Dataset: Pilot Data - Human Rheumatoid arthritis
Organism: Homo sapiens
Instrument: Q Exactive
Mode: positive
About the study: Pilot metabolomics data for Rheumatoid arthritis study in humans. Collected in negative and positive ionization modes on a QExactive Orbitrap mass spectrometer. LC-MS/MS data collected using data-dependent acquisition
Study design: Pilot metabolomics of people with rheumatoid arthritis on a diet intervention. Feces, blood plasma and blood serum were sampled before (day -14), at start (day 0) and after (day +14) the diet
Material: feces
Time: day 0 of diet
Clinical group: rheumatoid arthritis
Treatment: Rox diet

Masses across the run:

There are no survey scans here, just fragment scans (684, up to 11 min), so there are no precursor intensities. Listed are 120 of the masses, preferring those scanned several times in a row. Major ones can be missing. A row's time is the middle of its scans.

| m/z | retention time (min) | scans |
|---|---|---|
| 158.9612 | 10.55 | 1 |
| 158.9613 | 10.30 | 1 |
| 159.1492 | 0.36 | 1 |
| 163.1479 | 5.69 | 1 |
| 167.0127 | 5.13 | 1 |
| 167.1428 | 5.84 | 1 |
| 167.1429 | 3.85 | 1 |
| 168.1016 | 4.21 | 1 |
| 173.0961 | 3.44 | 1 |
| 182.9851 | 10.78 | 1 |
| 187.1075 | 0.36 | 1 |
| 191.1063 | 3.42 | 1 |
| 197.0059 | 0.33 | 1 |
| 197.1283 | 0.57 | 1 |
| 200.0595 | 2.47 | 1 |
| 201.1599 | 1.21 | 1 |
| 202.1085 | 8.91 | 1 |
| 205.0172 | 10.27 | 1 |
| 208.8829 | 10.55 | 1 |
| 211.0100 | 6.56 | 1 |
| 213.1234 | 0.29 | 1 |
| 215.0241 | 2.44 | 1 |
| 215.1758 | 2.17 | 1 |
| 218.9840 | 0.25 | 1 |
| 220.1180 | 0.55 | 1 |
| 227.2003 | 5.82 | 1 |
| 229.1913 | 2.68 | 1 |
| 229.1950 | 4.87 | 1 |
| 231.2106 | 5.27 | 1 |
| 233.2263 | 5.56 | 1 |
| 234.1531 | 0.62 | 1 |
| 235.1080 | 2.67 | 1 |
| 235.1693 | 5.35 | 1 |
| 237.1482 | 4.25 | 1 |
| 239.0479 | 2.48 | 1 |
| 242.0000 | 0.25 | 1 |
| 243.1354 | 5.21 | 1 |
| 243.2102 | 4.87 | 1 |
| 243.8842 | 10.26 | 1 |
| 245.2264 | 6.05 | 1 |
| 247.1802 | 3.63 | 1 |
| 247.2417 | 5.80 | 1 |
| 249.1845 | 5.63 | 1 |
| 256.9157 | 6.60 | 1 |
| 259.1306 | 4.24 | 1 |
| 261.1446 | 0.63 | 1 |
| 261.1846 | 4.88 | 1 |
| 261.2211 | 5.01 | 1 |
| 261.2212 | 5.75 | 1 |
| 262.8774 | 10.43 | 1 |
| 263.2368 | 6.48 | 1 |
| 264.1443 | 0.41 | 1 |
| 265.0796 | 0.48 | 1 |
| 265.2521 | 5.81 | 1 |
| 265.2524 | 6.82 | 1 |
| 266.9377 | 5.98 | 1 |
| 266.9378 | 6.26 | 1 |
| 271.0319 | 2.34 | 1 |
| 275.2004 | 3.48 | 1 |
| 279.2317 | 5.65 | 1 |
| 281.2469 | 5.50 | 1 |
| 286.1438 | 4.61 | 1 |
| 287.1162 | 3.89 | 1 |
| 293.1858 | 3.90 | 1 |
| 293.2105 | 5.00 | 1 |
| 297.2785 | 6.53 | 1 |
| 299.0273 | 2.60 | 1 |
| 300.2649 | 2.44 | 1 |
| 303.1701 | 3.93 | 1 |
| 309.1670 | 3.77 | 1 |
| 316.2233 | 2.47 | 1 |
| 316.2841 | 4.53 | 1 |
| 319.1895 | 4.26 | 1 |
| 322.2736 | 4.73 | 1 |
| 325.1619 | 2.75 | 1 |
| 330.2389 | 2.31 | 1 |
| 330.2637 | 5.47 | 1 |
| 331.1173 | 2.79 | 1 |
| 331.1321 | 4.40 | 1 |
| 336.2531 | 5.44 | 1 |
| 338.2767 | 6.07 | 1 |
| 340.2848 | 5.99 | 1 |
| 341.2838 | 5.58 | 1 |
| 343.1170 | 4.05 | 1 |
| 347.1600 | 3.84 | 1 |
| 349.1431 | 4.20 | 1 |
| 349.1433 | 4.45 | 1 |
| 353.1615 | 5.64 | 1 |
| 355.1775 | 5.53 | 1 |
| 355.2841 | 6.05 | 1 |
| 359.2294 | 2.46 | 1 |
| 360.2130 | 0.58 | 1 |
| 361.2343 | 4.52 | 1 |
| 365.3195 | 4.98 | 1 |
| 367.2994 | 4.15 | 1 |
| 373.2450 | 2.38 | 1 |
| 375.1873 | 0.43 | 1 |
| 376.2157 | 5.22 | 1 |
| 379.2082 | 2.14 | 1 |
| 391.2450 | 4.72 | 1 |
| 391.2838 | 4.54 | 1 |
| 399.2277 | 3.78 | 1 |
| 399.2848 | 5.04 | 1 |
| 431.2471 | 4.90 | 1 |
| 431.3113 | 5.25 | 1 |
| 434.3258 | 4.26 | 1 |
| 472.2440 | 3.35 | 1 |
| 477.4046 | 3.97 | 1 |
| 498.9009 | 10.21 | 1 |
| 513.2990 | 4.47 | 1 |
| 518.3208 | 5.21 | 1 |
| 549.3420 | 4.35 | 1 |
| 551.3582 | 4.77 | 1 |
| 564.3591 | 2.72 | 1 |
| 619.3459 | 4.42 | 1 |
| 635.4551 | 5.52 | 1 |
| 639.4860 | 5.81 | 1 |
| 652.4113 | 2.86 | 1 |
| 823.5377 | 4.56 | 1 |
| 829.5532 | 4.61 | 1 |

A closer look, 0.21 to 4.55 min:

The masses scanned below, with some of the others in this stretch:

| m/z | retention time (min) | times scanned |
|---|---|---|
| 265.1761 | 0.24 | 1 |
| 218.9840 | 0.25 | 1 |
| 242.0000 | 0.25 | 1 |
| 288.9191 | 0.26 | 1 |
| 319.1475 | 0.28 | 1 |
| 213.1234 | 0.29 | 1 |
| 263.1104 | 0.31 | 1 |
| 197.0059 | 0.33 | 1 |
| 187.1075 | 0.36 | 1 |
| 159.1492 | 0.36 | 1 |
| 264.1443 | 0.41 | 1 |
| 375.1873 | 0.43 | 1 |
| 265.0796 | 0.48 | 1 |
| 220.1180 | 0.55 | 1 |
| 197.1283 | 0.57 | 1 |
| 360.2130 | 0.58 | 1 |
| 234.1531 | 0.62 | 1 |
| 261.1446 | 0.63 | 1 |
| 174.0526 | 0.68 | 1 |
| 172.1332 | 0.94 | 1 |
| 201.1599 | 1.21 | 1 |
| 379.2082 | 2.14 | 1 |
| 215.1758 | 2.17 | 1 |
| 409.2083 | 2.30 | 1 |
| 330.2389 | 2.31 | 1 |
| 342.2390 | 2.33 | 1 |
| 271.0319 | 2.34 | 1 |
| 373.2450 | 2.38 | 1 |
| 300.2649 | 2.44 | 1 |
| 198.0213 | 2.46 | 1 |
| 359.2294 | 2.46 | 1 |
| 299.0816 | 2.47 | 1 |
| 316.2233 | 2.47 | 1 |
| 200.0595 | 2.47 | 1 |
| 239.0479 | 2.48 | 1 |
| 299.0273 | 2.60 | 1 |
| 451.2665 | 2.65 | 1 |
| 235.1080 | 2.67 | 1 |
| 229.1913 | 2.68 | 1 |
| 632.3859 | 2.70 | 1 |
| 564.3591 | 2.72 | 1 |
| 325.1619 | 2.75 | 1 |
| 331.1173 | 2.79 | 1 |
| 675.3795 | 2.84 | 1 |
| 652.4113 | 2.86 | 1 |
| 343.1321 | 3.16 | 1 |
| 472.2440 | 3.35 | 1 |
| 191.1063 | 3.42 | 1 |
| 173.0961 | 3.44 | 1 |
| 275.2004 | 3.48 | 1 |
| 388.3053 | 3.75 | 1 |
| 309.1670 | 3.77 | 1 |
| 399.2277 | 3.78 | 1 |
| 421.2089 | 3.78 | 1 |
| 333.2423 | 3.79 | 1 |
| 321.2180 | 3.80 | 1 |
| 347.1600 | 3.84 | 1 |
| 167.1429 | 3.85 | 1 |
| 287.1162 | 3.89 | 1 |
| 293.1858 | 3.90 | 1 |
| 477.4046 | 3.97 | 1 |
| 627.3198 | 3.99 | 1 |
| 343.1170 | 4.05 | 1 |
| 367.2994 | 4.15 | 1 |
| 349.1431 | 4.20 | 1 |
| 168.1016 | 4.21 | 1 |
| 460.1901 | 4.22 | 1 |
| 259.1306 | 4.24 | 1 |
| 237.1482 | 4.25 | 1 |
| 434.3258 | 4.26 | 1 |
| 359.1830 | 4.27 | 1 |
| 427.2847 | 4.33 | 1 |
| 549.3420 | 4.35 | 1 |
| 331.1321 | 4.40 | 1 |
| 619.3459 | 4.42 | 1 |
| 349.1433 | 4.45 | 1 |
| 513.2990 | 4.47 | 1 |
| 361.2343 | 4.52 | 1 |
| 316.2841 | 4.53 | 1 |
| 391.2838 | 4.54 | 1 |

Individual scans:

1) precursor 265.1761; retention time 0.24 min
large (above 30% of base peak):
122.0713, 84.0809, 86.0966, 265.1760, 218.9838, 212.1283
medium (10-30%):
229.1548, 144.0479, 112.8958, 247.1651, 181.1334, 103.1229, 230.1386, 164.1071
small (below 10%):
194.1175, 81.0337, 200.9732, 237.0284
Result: Ion C11H25N2O5+, likely [M+H]+ of C11H24N2O5; structure open.
Chance of each structure for C11H24N2O5 [M+H]+: NCCCCCNCC(=O)C(O)C(O)C(O)CO (in silico) 0.17; other 0.83
Peak formulas, by exact mass: 81.0337 C5H5O+; 84.0809 C5H10N+; 86.0966 C5H12N+; 103.1229 C5H15N2+; 164.1071 C10H14NO+; 181.1334 C10H17N2O+; 194.1175 C11H16NO2+; 212.1283 C11H18NO3+ (2 H2O + NH3 lost); 229.1548 C11H21N2O3+ (2 H2O lost); 230.1386 C11H20NO4+ (H2O + NH3 lost); 247.1651 C11H23N2O4+ (H2O lost); 265.1760 C11H25N2O5+ precursor

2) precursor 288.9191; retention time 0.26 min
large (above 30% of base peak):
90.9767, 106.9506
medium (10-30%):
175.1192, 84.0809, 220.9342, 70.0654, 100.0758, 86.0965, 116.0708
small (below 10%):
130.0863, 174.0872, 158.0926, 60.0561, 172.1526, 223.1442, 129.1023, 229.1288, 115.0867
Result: Small ions: 86.0965 C5H12N+, 84.0809 C5H10N+, 70.0654 C4H8N+. Often a marker: 84.0809 (lysine or pipecolate immonium), 70.0654 (proline immonium); isomers are possible. No formula scored well. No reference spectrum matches.

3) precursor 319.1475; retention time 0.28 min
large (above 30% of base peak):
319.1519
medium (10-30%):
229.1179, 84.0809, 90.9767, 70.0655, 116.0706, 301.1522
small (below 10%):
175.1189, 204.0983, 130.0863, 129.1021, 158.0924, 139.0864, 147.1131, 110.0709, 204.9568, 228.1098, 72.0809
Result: Small ions: 158.0924 C6H12N3O2+, 147.1131 C6H15N2O2+, 139.0864 C7H11N2O+, 130.0863 C6H12NO2+, 129.1021 C6H13N2O+, 116.0706 C5H10NO2+, 110.0709 C5H8N3+, 84.0809 C5H10N+, 72.0809 C4H10N+, 70.0655 C4H8N+. Often a marker: 110.0709 (histidine immonium), 84.0809 (lysine or pipecolate immonium), 70.0655 (proline immonium); isomers are possible. No formula scored well. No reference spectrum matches.

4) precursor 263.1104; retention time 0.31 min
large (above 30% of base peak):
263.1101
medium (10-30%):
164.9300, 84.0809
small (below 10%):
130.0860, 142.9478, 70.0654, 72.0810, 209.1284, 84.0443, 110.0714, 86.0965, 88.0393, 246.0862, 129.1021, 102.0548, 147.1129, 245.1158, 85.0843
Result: Small ions: 147.1129 C6H15N2O2+, 130.0860 C6H12NO2+, 129.1021 C6H13N2O+, 110.0714 C5H8N3+, 102.0548 C4H8NO2+, 88.0393 C3H6NO2+, 86.0965 C5H12N+, 84.0809 C5H10N+, 84.0443 C4H6NO+, 72.0810 C4H10N+, 70.0654 C4H8N+. Often a marker: 84.0809 (lysine or pipecolate immonium), 70.0654 (proline immonium); isomers are possible. No formula scored well. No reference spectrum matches.

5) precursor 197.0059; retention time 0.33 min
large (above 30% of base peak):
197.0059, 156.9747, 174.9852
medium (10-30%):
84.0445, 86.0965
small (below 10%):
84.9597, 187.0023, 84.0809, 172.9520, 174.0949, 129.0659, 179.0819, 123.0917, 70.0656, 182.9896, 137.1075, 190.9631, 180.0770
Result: No formula scored well. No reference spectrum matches.

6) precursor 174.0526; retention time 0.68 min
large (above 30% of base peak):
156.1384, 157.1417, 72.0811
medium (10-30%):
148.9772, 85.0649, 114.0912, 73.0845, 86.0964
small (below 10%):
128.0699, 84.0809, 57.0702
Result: No formula scored well. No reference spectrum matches.

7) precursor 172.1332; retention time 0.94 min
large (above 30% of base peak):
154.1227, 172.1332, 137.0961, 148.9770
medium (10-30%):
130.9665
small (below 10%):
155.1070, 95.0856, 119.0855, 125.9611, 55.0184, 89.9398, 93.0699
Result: Tentatively gabapentin, NCC1(CC(=O)O)CCCCC1 or a related isomer (C9H17NO2, [M+H]+).
Chance of each structure for C9H17NO2 [M+H]+: gabapentin, NCC1(CC(=O)O)CCCCC1 0.39; other 0.61
Peak formulas, by exact mass: 95.0856 C7H11+ (C2H7NO2 lost); 119.0855 C9H11+ (2 H2O + NH3 lost); 137.0961 C9H13O+ (H2O + NH3 lost); 154.1227 C9H16NO+ (H2O lost); 155.1070 C9H15O2+ (NH3 lost); 172.1332 C9H18NO2+ precursor

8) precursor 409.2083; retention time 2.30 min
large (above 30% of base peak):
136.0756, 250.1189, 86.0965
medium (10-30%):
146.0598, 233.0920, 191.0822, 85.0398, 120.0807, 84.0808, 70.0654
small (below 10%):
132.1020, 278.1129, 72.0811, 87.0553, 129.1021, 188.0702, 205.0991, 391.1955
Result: Ion C19H29N4O6+, likely [M+H]+ of C19H28N4O6; structure open.
Chance of each structure for C19H28N4O6 [M+H]+: Asn-Tyr-Ile, CCC(C)C(NC(=O)C(Cc1ccc(O)cc1)NC(=O)C(N)CC(N)=O)C(=O)O 0.10; Asn-Tyr-Leu, CC(C)CC(NC(=O)C(Cc1ccc(O)cc1)NC(=O)C(N)CC(N)=O)C(=O)O 0.07; other 0.83
Peak formulas, by exact mass: 70.0654 C4H8N+; 72.0811 C4H10N+; 84.0808 C5H10N+; 85.0398 C3H5N2O+; 86.0965 C5H12N+; 87.0553 C3H7N2O+; 120.0807 C8H10N+; 129.1021 C6H13N2O+; 132.1020 C6H14NO2+; 136.0756 C8H10NO+; 146.0598 C9H8NO+; 188.0702 C11H10NO2+; 191.0822 C10H11N2O2+; 233.0920 C12H13N2O3+; 250.1189 C12H16N3O3+; 278.1129 C13H16N3O4+

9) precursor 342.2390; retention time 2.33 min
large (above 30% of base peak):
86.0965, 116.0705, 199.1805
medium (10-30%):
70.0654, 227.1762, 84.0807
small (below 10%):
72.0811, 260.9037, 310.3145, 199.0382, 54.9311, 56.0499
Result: Tentatively Ile-Ile-Pro, CCC(C)C(N)C(=O)NC(C(=O)N1CCCC1C(=O)O)C(C)CC or a related isomer (C17H31N3O4, [M+H]+).
Chance of each structure for C17H31N3O4 [M+H]+: Ile-Ile-Pro, CCC(C)C(N)C(=O)NC(C(=O)N1CCCC1C(=O)O)C(C)CC 0.25; Ile-Leu-Pro, CCC(C)C(N)C(=O)NC(CC(C)C)C(=O)N1CCCC1C(=O)O 0.08; Leu-Ile-Pro, CCC(C)C(NC(=O)C(N)CC(C)C)C(=O)N1CCCC1C(=O)O 0.05; Leu-Leu-Pro, CC(C)CC(N)C(=O)NC(CC(C)C)C(=O)N1CCCC1C(=O)O 0.05; other 0.57
Peak formulas, by exact mass: 70.0654 C4H8N+; 72.0811 C4H10N+; 84.0807 C5H10N+; 86.0965 C5H12N+; 116.0705 C5H10NO2+; 199.1805 C11H23N2O+; 227.1762 C12H23N2O2+

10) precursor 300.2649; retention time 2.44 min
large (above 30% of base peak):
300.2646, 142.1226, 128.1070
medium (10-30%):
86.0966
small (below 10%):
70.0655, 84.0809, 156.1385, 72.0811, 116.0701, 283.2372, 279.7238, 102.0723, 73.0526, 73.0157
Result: Ranked ion formulas (unconfirmed): C16H34N3O2+, score 0.83. Top candidate: [M+H]+ of C16H33N3O2. Under C16H34N3O2+: assigned ions: 283.2372 C16H31N2O2+, 156.1385 C9H18NO+, 142.1226 C8H16NO+, 128.1070 C7H14NO+, 116.0701 C5H10NO2+, 86.0966 C5H12N+, 84.0809 C5H10N+, 72.0811 C4H10N+, 70.0655 C4H8N+. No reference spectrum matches.

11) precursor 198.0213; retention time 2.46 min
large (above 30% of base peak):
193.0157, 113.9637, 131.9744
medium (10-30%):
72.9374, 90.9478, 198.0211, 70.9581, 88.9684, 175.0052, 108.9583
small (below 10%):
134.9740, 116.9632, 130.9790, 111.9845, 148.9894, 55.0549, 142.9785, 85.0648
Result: Likely inorganic or metal-containing ion.

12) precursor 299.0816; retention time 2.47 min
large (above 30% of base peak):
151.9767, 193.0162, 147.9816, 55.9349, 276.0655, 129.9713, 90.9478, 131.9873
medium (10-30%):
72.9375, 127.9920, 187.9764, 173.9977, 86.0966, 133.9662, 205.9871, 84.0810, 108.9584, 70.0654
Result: Small ions: 86.0966 C5H12N+, 84.0810 C5H10N+, 70.0654 C4H8N+. Often a marker: 86.0966 (leucine or isoleucine immonium), 84.0810 (lysine or pipecolate immonium); isomers are possible. No formula scored well. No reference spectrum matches.

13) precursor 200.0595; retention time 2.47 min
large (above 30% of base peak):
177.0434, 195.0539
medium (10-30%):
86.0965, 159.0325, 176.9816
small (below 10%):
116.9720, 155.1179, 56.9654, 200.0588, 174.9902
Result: Likely metal adduct ion.

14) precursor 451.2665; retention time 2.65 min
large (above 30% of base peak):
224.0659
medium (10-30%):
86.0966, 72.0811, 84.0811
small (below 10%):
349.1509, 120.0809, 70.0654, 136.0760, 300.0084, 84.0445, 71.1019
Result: Tentative composition C21H35N6O5+. The call may need more than this one scan.
Peak formulas, by exact mass: 70.0654 C4H8N+; 72.0811 C4H10N+; 84.0445 C4H6NO+; 84.0811 C5H10N+; 86.0966 C5H12N+; 120.0809 C8H10N+; 136.0760 C8H10NO+; 224.0659 C9H10N3O4+; 349.1509 C16H21N4O5+

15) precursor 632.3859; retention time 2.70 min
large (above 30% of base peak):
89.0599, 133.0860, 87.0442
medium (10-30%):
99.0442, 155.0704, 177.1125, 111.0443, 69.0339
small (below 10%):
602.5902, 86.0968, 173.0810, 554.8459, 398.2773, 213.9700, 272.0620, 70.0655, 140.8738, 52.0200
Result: Tentative composition C28H58NO14+.
Peak formulas, by exact mass: 69.0339 C4H5O+; 87.0442 C4H7O2+; 89.0599 C4H9O2+; 99.0442 C5H7O2+; 111.0443 C6H7O2+; 133.0860 C6H13O3+; 155.0704 C8H11O3+; 173.0810 C8H13O4+; 177.1125 C8H17O4+

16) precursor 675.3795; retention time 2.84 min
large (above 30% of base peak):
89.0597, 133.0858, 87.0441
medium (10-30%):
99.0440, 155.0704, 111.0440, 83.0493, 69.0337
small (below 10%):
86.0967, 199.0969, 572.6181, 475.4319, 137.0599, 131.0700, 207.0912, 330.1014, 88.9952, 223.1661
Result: Tentative composition C30H59O16+.
Chance of each structure for C30H58O16 [M+H]+: OCCOCCOCCOCCOCCOCCOC1COC2C(OCCOCCOCCOCCOCCOCCO)COC12 (in silico) 0.07; OCCOCCOCCOCCOCCOCCOCCOC1COC2C(OCCOCCOCCOCCOCCO)COC12 (in silico) 0.04; other 0.89
Peak formulas, by exact mass: 69.0337 C4H5O+; 83.0493 C5H7O+; 87.0441 C4H7O2+; 89.0597 C4H9O2+; 99.0440 C5H7O2+; 111.0440 C6H7O2+; 131.0700 C6H11O3+; 133.0858 C6H13O3+; 137.0599 C8H9O2+; 155.0704 C8H11O3+; 199.0969 C10H15O4+

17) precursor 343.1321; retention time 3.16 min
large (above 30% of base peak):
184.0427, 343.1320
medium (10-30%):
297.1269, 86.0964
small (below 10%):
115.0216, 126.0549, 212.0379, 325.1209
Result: Tentative composition C15H23N2O5S+.
Peak formulas, by exact mass: 86.0964 C5H12N+; 115.0216 C5H7OS+; 126.0549 C6H8NO2+; 184.0427 C8H10NO2S+; 297.1269 C14H21N2O3S+ (CH2O2 lost); 343.1320 C15H23N2O5S+ precursor

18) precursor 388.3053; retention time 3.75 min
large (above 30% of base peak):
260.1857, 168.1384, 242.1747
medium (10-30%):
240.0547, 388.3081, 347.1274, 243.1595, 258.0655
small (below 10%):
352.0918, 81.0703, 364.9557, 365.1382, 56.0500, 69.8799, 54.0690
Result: Tentative composition C21H42NO5+.
Peak formulas, by exact mass: 56.0500 C3H6N+; 81.0703 C6H9+; 168.1384 C10H18NO+; 242.1747 C13H24NO3+; 243.1595 C13H23O4+; 260.1857 C13H26NO4+; 388.3081 C21H42NO5+ precursor

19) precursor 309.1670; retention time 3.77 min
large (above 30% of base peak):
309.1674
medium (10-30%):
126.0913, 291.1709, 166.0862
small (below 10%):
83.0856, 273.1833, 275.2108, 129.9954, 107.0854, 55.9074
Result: Small ions: 126.0913 C7H12NO+, 107.0854 C8H11+, 83.0856 C6H11+. No formula scored well. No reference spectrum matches.

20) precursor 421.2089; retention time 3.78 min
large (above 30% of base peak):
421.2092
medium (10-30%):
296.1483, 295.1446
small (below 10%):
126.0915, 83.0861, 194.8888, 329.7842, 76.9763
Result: Ion C23H30N2NaO4+, likely [M+Na]+ of C23H30N2O4; structure open. This ion alone may not settle the call.
Peak formulas, by exact mass: 83.0861 C6H11+; 126.0915 C7H12NO+; 295.1446 C18H19N2O2+; 421.2092 C23H30N2NaO4+ precursor

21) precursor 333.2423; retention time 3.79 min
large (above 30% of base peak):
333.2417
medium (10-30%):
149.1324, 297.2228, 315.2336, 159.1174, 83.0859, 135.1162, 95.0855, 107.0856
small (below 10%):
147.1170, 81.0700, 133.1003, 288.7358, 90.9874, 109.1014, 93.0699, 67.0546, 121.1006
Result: Tentatively Alfaxalone, CC(=O)C1CCC2C3CCC4CC(O)CCC4(C)C3C(=O)CC12C (C21H32O3, [M+H]+).
Chance of each structure for C21H32O3 [M+H]+: Alfaxalone, CC(=O)C1CCC2C3CCC4CC(O)CCC4(C)C3C(=O)CC12C 0.52; CC12CCC(O)CC1CCC1C2=CCC2(C)C(C(=O)CO)CCC12 0.15; CC(=O)C12OC1CC1C3CCC4CC(O)CCC4(C)C3CCC12C 0.04; CC12CC3OC3CC1CCC1C2CCC2(C)C(C(=O)CO)CCC12 0.03; other 0.26
Peak formulas, by exact mass: 67.0546 C5H7+; 81.0700 C6H9+; 83.0859 C6H11+; 93.0699 C7H9+; 95.0855 C7H11+; 107.0856 C8H11+; 109.1014 C8H13+; 121.1006 C9H13+; 133.1003 C10H13+; 135.1162 C10H15+; 147.1170 C11H15+; 149.1324 C11H17+; 159.1174 C12H15+; 333.2417 C21H33O3+ precursor

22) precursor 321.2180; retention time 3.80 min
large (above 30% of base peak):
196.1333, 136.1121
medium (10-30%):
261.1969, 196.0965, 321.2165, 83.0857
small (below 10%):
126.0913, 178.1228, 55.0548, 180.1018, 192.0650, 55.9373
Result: Tentative composition C18H29N2O3+.
Peak formulas, by exact mass: 55.0548 C4H7+; 83.0857 C6H11+; 126.0913 C7H12NO+; 136.1121 C9H14N+; 178.1228 C11H16NO+; 196.0965 C10H14NO3+; 196.1333 C11H18NO2+; 261.1969 C16H25N2O+ (C2H4O2 lost); 321.2165 C18H29N2O3+ precursor

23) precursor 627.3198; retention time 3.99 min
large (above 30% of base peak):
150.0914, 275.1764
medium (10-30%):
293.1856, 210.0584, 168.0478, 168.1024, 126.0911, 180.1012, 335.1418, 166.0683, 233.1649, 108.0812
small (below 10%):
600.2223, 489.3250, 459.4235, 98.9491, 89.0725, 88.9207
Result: Ion C33H47N4O6S+, likely [M+H]+ of C33H46N4O6S; structure open.
Peak formulas, by exact mass: 108.0812 C7H10N+; 126.0911 C7H12NO+; 150.0914 C9H12NO+; 166.0683 C9H12NS+; 168.0478 C8H10NOS+; 168.1024 C9H14NO2+; 180.1012 C10H14NO2+; 210.0584 C10H12NO2S+; 233.1649 C14H21N2O+; 275.1764 C16H23N2O2+; 293.1856 C16H25N2O3+

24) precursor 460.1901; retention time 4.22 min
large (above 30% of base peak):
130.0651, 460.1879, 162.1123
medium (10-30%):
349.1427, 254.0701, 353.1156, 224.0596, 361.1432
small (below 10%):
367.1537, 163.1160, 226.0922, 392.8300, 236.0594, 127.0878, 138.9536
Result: Small ions: 162.1123 C7H16NO3+, 130.0651 C9H8N+. Often a marker: 130.0651 (indole methylene); isomers are possible. No formula scored well. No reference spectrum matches.

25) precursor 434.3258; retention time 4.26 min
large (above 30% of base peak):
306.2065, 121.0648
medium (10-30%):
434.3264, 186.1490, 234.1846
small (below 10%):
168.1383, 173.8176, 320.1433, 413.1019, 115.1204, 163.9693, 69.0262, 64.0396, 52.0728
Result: Tentative composition C26H44NO4+.
Peak formulas, by exact mass: 64.0396 CH6NO2+; 121.0648 C8H9O+; 168.1383 C10H18NO+; 186.1490 C10H20NO2+; 234.1846 C15H24NO+; 306.2065 C18H28NO3+; 434.3264 C26H44NO4+ precursor

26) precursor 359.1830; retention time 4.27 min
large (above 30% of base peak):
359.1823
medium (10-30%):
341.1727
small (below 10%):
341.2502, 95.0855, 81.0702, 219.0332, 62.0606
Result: Tentative composition C19H28NaO5+.
Peak formulas, by exact mass: 81.0702 C6H9+; 95.0855 C7H11+; 341.1727 C19H26NaO4+ (H2O lost); 359.1823 C19H28NaO5+ precursor

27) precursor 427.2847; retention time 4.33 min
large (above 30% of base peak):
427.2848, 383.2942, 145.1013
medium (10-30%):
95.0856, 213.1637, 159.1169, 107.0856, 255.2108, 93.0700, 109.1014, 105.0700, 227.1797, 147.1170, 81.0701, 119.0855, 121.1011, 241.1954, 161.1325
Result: Tentative composition C27H39O4+.
Peak formulas, by exact mass: 81.0701 C6H9+; 93.0700 C7H9+; 95.0856 C7H11+; 105.0700 C8H9+; 107.0856 C8H11+; 109.1014 C8H13+; 119.0855 C9H11+; 121.1011 C9H13+; 145.1013 C11H13+; 147.1170 C11H15+; 159.1169 C12H15+; 161.1325 C12H17+; 213.1637 C16H21+; 227.1797 C17H23+; 241.1954 C18H25+; 255.2108 C19H27+; 383.2942 C26H39O2+ (CO2 lost); 427.2848 C27H39O4+ precursor

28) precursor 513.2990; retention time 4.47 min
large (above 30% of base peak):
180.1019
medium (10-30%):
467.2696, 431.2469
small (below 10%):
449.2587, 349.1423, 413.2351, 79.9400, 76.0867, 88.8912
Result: Ranked ion formulas (unconfirmed): C26H45N2O6S+, score 0.35. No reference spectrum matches.

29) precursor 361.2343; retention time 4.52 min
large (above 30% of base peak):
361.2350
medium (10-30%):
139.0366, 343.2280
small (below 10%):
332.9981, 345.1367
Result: The ion is C20H34NaO4+.

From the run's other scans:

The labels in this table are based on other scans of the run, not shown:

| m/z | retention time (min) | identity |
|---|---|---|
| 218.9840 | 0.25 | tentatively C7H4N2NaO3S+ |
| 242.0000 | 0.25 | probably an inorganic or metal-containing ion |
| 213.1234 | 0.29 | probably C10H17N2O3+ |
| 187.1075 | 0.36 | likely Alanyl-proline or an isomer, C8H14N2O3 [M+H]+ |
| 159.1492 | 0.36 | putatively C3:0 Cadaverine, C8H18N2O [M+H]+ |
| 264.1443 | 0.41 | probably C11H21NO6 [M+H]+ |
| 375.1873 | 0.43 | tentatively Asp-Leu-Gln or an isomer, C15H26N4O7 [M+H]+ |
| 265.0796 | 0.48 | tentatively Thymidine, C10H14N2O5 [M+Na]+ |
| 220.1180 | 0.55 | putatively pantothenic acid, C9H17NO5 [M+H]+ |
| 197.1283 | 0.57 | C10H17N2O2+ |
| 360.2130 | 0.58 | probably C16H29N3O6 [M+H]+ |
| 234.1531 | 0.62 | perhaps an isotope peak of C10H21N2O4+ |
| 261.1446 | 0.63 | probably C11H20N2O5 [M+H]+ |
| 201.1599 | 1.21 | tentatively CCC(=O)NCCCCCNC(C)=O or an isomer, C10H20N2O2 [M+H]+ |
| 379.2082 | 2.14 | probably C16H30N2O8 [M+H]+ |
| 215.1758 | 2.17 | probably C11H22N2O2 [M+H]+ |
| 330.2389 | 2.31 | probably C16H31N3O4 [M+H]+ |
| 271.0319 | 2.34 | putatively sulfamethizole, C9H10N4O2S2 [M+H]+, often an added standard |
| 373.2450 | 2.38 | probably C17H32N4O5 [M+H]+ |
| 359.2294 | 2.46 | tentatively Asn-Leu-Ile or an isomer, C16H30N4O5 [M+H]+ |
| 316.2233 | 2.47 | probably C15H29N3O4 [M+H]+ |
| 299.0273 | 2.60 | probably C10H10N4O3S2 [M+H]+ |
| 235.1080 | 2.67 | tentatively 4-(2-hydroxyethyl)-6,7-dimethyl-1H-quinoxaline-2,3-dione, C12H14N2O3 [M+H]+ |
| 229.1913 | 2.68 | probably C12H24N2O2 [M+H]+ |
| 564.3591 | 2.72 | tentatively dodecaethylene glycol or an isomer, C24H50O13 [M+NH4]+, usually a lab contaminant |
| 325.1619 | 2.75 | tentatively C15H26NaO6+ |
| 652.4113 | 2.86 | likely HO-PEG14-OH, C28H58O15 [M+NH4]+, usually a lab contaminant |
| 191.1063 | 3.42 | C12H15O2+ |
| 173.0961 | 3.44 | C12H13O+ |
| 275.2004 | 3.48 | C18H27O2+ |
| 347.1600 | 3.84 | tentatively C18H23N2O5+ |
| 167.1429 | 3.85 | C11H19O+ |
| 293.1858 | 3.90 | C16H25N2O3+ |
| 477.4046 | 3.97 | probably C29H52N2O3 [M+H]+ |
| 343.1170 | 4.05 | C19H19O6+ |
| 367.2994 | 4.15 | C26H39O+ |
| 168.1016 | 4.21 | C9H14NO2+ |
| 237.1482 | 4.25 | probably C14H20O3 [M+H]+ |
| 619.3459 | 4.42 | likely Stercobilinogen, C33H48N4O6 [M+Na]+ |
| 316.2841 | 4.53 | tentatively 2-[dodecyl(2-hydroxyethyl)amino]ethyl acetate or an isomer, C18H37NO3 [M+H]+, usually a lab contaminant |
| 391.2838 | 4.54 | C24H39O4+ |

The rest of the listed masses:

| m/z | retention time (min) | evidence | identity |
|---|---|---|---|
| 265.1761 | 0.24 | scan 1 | probably C11H24N2O5 [M+H]+ |
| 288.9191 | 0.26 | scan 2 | unknown |
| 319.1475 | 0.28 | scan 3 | unknown |
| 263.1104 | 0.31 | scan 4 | unknown |
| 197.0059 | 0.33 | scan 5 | unknown |
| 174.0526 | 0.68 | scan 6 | unknown |
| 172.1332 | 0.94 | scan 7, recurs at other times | tentatively gabapentin or an isomer, C9H17NO2 [M+H]+ (perhaps background, or a peak's tail) |
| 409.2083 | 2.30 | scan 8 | probably C19H28N4O6 [M+H]+ |
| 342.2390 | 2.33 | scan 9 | tentatively Ile-Ile-Pro or an isomer, C17H31N3O4 [M+H]+ |
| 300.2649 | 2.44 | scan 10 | unknown |
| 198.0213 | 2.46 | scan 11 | probably an inorganic or metal-containing ion |
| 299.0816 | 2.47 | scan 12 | unknown |
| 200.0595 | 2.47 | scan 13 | probably a metal adduct ion |
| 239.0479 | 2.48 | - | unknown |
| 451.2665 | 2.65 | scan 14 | tentatively C21H35N6O5+ |
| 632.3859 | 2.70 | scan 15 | tentatively C28H58NO14+ |
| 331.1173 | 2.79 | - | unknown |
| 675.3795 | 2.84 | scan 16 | tentatively C30H59O16+, in a PEG-type series, so probably a contaminant |
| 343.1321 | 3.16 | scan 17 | tentatively C15H23N2O5S+ |
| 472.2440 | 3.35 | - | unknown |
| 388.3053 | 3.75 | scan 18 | tentatively C21H42NO5+ |
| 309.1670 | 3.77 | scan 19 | unknown |
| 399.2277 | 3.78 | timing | probably [M+H]+ of the molecule that gives 421.2089 (C23H30N2O4) |
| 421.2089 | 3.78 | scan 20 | probably C23H30N2O4 [M+Na]+ |
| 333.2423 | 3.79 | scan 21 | tentatively Alfaxalone, C21H32O3 [M+H]+ |
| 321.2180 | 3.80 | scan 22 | tentatively C18H29N2O3+ |
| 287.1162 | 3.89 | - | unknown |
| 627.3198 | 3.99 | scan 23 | probably C33H46N4O6S [M+H]+ |
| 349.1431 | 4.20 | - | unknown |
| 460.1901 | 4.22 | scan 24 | unknown |
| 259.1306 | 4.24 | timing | probably [M+Na]+ of the molecule that gives 237.1482 (C14H20O3) |
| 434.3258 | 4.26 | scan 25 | tentatively C26H44NO4+ |
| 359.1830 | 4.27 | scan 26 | tentatively C19H28NaO5+ |
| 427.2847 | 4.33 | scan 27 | tentatively C27H39O4+ |
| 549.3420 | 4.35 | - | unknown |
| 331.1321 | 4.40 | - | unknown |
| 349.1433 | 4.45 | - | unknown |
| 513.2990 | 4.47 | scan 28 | unknown |
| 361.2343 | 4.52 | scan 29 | probably C20H34NaO4+ |

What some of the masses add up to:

- At 3.78 min, 2 masses probably come from one molecule, C23H30N2O4: 421.2089 [M+Na]+ and 399.2277 [M+H]+.
- At 4.25 min, 2 masses probably come from one molecule, C14H20O3: 237.1482 [M+H]+ and 259.1306 [M+Na]+.